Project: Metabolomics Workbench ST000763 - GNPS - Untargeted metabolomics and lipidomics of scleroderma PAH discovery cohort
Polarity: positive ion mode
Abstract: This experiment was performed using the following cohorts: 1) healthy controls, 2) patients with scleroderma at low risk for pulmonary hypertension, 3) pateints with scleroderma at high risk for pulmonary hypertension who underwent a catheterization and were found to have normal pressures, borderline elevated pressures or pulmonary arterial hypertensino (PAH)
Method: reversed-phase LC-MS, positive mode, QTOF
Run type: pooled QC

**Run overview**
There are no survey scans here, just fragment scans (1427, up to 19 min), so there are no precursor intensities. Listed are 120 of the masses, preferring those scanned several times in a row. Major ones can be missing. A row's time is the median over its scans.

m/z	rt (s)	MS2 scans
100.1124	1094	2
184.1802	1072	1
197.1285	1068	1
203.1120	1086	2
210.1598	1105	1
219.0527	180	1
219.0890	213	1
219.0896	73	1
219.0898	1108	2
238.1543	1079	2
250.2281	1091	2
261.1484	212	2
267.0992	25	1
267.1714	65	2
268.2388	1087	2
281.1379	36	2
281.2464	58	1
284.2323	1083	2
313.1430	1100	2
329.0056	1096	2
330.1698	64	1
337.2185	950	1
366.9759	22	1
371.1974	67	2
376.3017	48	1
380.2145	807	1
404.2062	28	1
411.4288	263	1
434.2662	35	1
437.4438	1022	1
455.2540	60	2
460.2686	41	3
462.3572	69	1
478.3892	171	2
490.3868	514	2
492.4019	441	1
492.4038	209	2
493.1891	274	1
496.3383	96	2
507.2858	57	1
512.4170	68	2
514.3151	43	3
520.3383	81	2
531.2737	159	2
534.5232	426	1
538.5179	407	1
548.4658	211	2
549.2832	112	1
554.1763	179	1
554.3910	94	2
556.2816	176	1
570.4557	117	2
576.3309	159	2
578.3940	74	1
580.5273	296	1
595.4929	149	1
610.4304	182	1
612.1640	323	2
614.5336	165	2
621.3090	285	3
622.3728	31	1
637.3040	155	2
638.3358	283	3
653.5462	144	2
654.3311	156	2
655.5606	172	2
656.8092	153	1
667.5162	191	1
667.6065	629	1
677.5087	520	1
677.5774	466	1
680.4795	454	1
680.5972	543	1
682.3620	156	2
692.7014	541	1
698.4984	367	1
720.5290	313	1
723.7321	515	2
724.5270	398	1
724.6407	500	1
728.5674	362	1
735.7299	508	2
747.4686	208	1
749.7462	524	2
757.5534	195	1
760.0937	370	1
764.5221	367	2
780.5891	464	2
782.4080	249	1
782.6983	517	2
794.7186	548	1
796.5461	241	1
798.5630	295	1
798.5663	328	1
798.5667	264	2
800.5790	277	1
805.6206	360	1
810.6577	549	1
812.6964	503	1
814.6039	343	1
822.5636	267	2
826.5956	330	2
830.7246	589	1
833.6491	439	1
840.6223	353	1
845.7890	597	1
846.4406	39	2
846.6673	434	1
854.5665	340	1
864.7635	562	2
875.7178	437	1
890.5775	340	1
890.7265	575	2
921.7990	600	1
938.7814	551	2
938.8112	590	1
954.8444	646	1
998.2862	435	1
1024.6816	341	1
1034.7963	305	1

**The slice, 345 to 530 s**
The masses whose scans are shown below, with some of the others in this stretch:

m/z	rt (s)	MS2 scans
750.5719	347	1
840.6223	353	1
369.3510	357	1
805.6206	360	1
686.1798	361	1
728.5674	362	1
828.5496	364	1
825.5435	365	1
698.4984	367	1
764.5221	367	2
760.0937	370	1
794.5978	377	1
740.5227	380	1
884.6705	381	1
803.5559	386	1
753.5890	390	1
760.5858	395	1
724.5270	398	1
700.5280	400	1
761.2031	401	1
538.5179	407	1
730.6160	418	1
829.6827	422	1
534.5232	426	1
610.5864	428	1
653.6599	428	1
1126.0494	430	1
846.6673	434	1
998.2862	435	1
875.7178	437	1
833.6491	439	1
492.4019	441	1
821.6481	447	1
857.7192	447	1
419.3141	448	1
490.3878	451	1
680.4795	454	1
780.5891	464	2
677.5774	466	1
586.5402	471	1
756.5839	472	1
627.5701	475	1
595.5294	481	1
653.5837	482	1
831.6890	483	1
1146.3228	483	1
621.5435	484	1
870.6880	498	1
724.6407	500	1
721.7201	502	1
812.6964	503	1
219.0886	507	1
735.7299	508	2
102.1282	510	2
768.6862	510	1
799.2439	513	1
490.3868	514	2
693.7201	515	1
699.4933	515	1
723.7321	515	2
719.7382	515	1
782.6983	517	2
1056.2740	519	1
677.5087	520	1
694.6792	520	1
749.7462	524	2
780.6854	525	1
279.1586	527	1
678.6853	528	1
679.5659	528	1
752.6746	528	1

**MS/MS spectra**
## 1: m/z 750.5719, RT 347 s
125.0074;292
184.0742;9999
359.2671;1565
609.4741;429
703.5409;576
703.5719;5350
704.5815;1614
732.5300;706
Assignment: Tentative formulas, best first: C40H80NO11+ 0.21.

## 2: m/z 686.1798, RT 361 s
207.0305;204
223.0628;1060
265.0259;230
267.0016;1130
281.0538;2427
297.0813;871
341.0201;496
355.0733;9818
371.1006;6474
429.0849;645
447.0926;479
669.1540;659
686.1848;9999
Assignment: Tentative formulas, best first: C24H37N3O18P+ 0.10; C31H32N3O15+ 0.09.

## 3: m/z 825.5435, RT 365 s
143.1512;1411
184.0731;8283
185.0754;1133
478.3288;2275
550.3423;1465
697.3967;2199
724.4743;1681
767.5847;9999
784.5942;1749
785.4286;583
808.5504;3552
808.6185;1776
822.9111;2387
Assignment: Tentative composition C44H78N2O10P+. This scan alone may not settle the call.

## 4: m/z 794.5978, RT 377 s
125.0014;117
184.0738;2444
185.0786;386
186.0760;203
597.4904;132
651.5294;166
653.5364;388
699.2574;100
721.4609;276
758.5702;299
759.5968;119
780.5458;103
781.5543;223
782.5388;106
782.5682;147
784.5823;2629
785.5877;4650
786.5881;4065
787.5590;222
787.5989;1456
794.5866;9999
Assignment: Tentative composition C46H85NO7P+. Some main peaks are unassigned, so the spectrum may be mixed.

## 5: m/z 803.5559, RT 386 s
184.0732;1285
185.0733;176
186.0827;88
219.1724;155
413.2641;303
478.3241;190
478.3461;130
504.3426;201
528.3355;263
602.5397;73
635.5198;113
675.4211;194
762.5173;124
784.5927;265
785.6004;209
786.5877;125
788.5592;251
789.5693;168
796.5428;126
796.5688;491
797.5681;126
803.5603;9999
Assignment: Tentatively the lipid PC 34:4;O2 (C42H76NO10P, [M+NH4]+). (p = 0.62).
Peaks:
- 184.0732 C5H15NO4P+
- 413.2641 C21H37N2O6+
- 478.3461 C28H49NO3P+
- 528.3355 C27H49N2O6P+•
- 675.4211 C35H64O10P+
- 803.5603 C42H80N2O10P+ precursor

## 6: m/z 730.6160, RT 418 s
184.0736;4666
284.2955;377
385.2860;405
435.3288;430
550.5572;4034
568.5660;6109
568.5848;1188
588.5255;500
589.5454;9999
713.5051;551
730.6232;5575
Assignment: Losses from the precursor: C6H10O5 to 568.5660, C6H12O6 to 550.5572.

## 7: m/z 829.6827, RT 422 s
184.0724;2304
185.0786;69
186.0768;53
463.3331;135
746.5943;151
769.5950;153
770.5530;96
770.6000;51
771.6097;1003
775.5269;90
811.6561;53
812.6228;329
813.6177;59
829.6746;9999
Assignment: Tentative composition C47H94N2O7P+. (p = 0.65).
Peaks:
- 463.3331 C23H48N2O5P+
- 829.6746 C47H94N2O7P+ precursor

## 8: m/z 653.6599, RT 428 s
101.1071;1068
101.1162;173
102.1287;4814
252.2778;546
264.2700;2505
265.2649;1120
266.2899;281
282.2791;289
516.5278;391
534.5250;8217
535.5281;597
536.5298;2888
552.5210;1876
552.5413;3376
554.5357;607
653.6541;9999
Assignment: Low-mass fragments fit 102.1287 C6H16N+, 101.1071 C5H13N2+.

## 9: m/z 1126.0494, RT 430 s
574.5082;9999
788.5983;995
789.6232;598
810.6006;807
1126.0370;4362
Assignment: Tentative composition C70H138N2NaO6+. Another ion of the same compound would help confirm this. Some main peaks are unassigned, so the spectrum may be mixed.

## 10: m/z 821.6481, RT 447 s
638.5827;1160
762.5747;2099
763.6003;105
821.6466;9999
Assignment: Probably SM 41:2;O2, C46H91N2O6P, as [M+Na]+. (p = 0.88).
Peaks:
- 762.5747 C43H82NNaO6P+ loss of C3H9N
- 763.6003 C44H85NaO6P+ loss of C2H6N2
- 821.6466 C46H91N2NaO6P+ precursor

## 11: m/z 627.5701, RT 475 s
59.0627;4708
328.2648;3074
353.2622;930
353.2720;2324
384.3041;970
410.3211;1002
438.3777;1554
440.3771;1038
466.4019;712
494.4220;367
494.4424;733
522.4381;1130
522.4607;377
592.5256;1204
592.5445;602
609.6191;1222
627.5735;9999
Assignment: Tentative composition C37H75N2O5+. Another ion of the same compound would help confirm this.

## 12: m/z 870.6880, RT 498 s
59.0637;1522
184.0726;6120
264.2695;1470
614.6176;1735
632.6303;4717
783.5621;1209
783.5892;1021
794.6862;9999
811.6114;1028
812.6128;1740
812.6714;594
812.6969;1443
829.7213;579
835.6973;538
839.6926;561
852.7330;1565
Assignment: Composition C50H97NO8P+; not identified further. (p = 0.91).
Peaks:
- 184.0726 C5H15NO4P+
- 264.2695 C18H34N+
- 783.5892 C45H84O8P+ loss of C5H13N
- 812.6128 C46H87NO8P+ loss of C4H10

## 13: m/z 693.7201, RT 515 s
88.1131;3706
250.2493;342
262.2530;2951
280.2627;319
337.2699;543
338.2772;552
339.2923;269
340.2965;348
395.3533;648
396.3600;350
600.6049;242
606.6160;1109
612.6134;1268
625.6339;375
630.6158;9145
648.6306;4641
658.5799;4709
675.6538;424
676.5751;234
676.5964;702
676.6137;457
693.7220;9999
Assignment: Likely inorganic or metal-containing ion. This scan alone may not settle the call. (p = 0.78)

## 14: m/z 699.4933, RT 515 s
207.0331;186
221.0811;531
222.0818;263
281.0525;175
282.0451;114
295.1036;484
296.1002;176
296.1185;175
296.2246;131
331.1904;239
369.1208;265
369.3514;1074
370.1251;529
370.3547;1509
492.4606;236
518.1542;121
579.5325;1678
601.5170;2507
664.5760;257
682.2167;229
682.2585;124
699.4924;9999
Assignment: Lipid PA 34:0 (C37H73O8P, [M+Na]+); chains and positions are not fixed. (p = 0.94).
Peaks:
- 221.0811 C12H13O4+
- 579.5325 C35H72NaO4+
- 601.5170 C37H70NaO4+ loss of H3PO4
- 699.4924 C37H73NaO8P+ precursor

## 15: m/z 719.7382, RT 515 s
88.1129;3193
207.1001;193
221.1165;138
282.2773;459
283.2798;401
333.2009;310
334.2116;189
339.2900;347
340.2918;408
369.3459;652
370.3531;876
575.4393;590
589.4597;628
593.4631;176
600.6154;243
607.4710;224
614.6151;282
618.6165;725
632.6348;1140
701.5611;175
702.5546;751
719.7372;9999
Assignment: Tentative formulas, best first: C47H95N2O2+ 0.21. Low-mass fragments fit 88.1129 C5H14N+.

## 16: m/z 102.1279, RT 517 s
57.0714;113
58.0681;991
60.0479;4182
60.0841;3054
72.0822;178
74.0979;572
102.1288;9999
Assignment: Tentative composition C6H16N+.

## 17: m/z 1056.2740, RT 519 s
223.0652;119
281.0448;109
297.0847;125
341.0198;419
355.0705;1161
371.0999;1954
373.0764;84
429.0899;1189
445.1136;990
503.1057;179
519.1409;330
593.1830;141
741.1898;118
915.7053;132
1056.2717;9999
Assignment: Likely siloxane background ion. (p = 0.95)

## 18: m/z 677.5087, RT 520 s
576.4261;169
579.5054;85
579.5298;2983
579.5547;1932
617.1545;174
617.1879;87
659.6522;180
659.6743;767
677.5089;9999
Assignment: Comes out with scan 14, and the two masses fit one molecule, C37H73O8P, as [M+Na]+ there and [M+H]+ here. The ion is then C37H74O8P+.

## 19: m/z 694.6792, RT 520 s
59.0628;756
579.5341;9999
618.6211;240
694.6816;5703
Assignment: Likely inorganic or metal-containing ion. (p = 0.80)

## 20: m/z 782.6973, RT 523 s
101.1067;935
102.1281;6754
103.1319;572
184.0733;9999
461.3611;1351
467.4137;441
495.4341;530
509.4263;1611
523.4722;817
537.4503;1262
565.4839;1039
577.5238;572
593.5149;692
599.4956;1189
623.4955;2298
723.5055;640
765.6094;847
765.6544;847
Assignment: Low-mass fragments fit 102.1281 C6H16N+, 101.1067 C5H13N2+.

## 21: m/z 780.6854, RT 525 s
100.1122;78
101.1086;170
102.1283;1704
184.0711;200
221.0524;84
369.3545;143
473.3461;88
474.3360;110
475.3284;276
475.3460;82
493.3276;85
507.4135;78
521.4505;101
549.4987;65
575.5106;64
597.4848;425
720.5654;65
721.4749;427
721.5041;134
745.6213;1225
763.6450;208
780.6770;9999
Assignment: Low-mass fragments fit 102.1283 C6H16N+, 101.1086 C5H13N2+.

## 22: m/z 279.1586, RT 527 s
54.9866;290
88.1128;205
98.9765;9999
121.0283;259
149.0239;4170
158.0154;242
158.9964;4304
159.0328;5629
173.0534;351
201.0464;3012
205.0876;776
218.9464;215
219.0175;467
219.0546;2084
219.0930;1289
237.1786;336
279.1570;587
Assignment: Reads as calcium adduct ion (CaC10H27N2O4+). (p = 0.73)

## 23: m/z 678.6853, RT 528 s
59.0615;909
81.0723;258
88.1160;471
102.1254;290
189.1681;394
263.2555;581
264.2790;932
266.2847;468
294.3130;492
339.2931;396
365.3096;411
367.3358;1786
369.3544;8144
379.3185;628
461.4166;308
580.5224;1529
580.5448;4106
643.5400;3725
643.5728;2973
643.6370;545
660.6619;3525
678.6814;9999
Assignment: Likely inorganic or metal-containing ion. This scan alone may not settle the call. (p = 0.75)

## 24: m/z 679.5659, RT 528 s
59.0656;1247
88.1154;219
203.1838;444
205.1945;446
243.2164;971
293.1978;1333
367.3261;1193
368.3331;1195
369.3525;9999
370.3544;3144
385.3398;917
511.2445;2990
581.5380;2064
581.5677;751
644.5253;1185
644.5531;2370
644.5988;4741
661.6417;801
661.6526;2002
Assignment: Tentative composition C45H75O4+. This scan alone may not settle the call.

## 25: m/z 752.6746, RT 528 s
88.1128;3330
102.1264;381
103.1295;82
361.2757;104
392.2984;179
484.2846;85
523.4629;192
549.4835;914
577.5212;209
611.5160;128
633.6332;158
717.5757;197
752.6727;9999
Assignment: Tentative composition C46H90NO6+. (p = 0.60).
Peaks:
- 577.5212 C37H69O4+
- 752.6727 C46H90NO6+ precursor

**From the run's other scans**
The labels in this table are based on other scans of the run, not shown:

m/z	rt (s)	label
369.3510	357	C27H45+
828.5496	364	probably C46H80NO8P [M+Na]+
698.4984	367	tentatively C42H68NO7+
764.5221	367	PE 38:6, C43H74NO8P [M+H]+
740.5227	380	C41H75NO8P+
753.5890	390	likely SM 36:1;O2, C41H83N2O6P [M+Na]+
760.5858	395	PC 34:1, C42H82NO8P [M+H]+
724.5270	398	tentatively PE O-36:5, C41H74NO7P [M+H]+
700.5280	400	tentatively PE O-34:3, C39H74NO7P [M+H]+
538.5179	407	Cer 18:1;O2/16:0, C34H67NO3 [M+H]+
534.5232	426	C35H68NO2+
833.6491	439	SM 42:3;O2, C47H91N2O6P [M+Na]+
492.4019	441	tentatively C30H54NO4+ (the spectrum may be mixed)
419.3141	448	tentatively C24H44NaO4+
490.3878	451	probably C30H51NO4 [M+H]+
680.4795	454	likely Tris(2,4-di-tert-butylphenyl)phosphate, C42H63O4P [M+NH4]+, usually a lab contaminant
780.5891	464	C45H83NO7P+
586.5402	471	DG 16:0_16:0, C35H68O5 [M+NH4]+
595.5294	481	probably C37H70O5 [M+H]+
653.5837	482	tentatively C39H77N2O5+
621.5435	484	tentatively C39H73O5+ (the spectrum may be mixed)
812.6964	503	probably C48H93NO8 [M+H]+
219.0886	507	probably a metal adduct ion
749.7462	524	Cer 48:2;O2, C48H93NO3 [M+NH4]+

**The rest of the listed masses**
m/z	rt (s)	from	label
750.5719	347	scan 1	unassigned
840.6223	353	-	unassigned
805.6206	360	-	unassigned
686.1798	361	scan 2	unassigned
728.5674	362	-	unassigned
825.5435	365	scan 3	tentatively C44H78N2O10P+
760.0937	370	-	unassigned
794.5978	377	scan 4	tentatively C46H85NO7P+ (the spectrum may be mixed)
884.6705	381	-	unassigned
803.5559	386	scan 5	tentatively PC 34:4;O2, C42H76NO10P [M+NH4]+
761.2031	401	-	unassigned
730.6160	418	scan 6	unassigned
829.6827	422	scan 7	tentatively C47H94N2O7P+
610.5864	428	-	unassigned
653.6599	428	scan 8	unassigned
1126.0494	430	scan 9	tentatively C70H138N2NaO6+ (the spectrum may be mixed)
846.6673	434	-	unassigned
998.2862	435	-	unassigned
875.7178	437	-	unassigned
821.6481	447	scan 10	likely SM 41:2;O2, C46H91N2O6P [M+Na]+
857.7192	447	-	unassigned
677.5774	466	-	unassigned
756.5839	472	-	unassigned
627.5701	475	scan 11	tentatively C37H75N2O5+
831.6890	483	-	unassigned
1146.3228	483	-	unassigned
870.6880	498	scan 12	C50H97NO8P+
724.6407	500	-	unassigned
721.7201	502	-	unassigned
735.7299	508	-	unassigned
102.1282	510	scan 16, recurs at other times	tentatively C6H16N+ (perhaps background, or a peak's tail)
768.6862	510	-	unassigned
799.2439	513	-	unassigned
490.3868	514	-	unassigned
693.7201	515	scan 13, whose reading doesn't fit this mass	unassigned
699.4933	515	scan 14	PA 34:0, C37H73O8P [M+Na]+
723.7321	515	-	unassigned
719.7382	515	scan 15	unassigned
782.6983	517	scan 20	unassigned
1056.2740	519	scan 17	probably a siloxane background ion
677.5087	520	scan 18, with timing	probably [M+H]+ of the molecule that gives 699.4933 (PA 34:0)
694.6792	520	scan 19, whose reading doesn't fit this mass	unassigned
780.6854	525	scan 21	unassigned
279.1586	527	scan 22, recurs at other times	probably a calcium adduct ion (perhaps background, or a peak's tail)
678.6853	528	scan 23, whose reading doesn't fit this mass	unassigned
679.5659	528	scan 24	tentatively C45H75O4+
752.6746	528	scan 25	tentatively C46H90NO6+

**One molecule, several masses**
- At 515 s, 2 masses probably come from one molecule, PA 34:0 (C37H73O8P): 699.4933 [M+Na]+ and 677.5087 [M+H]+.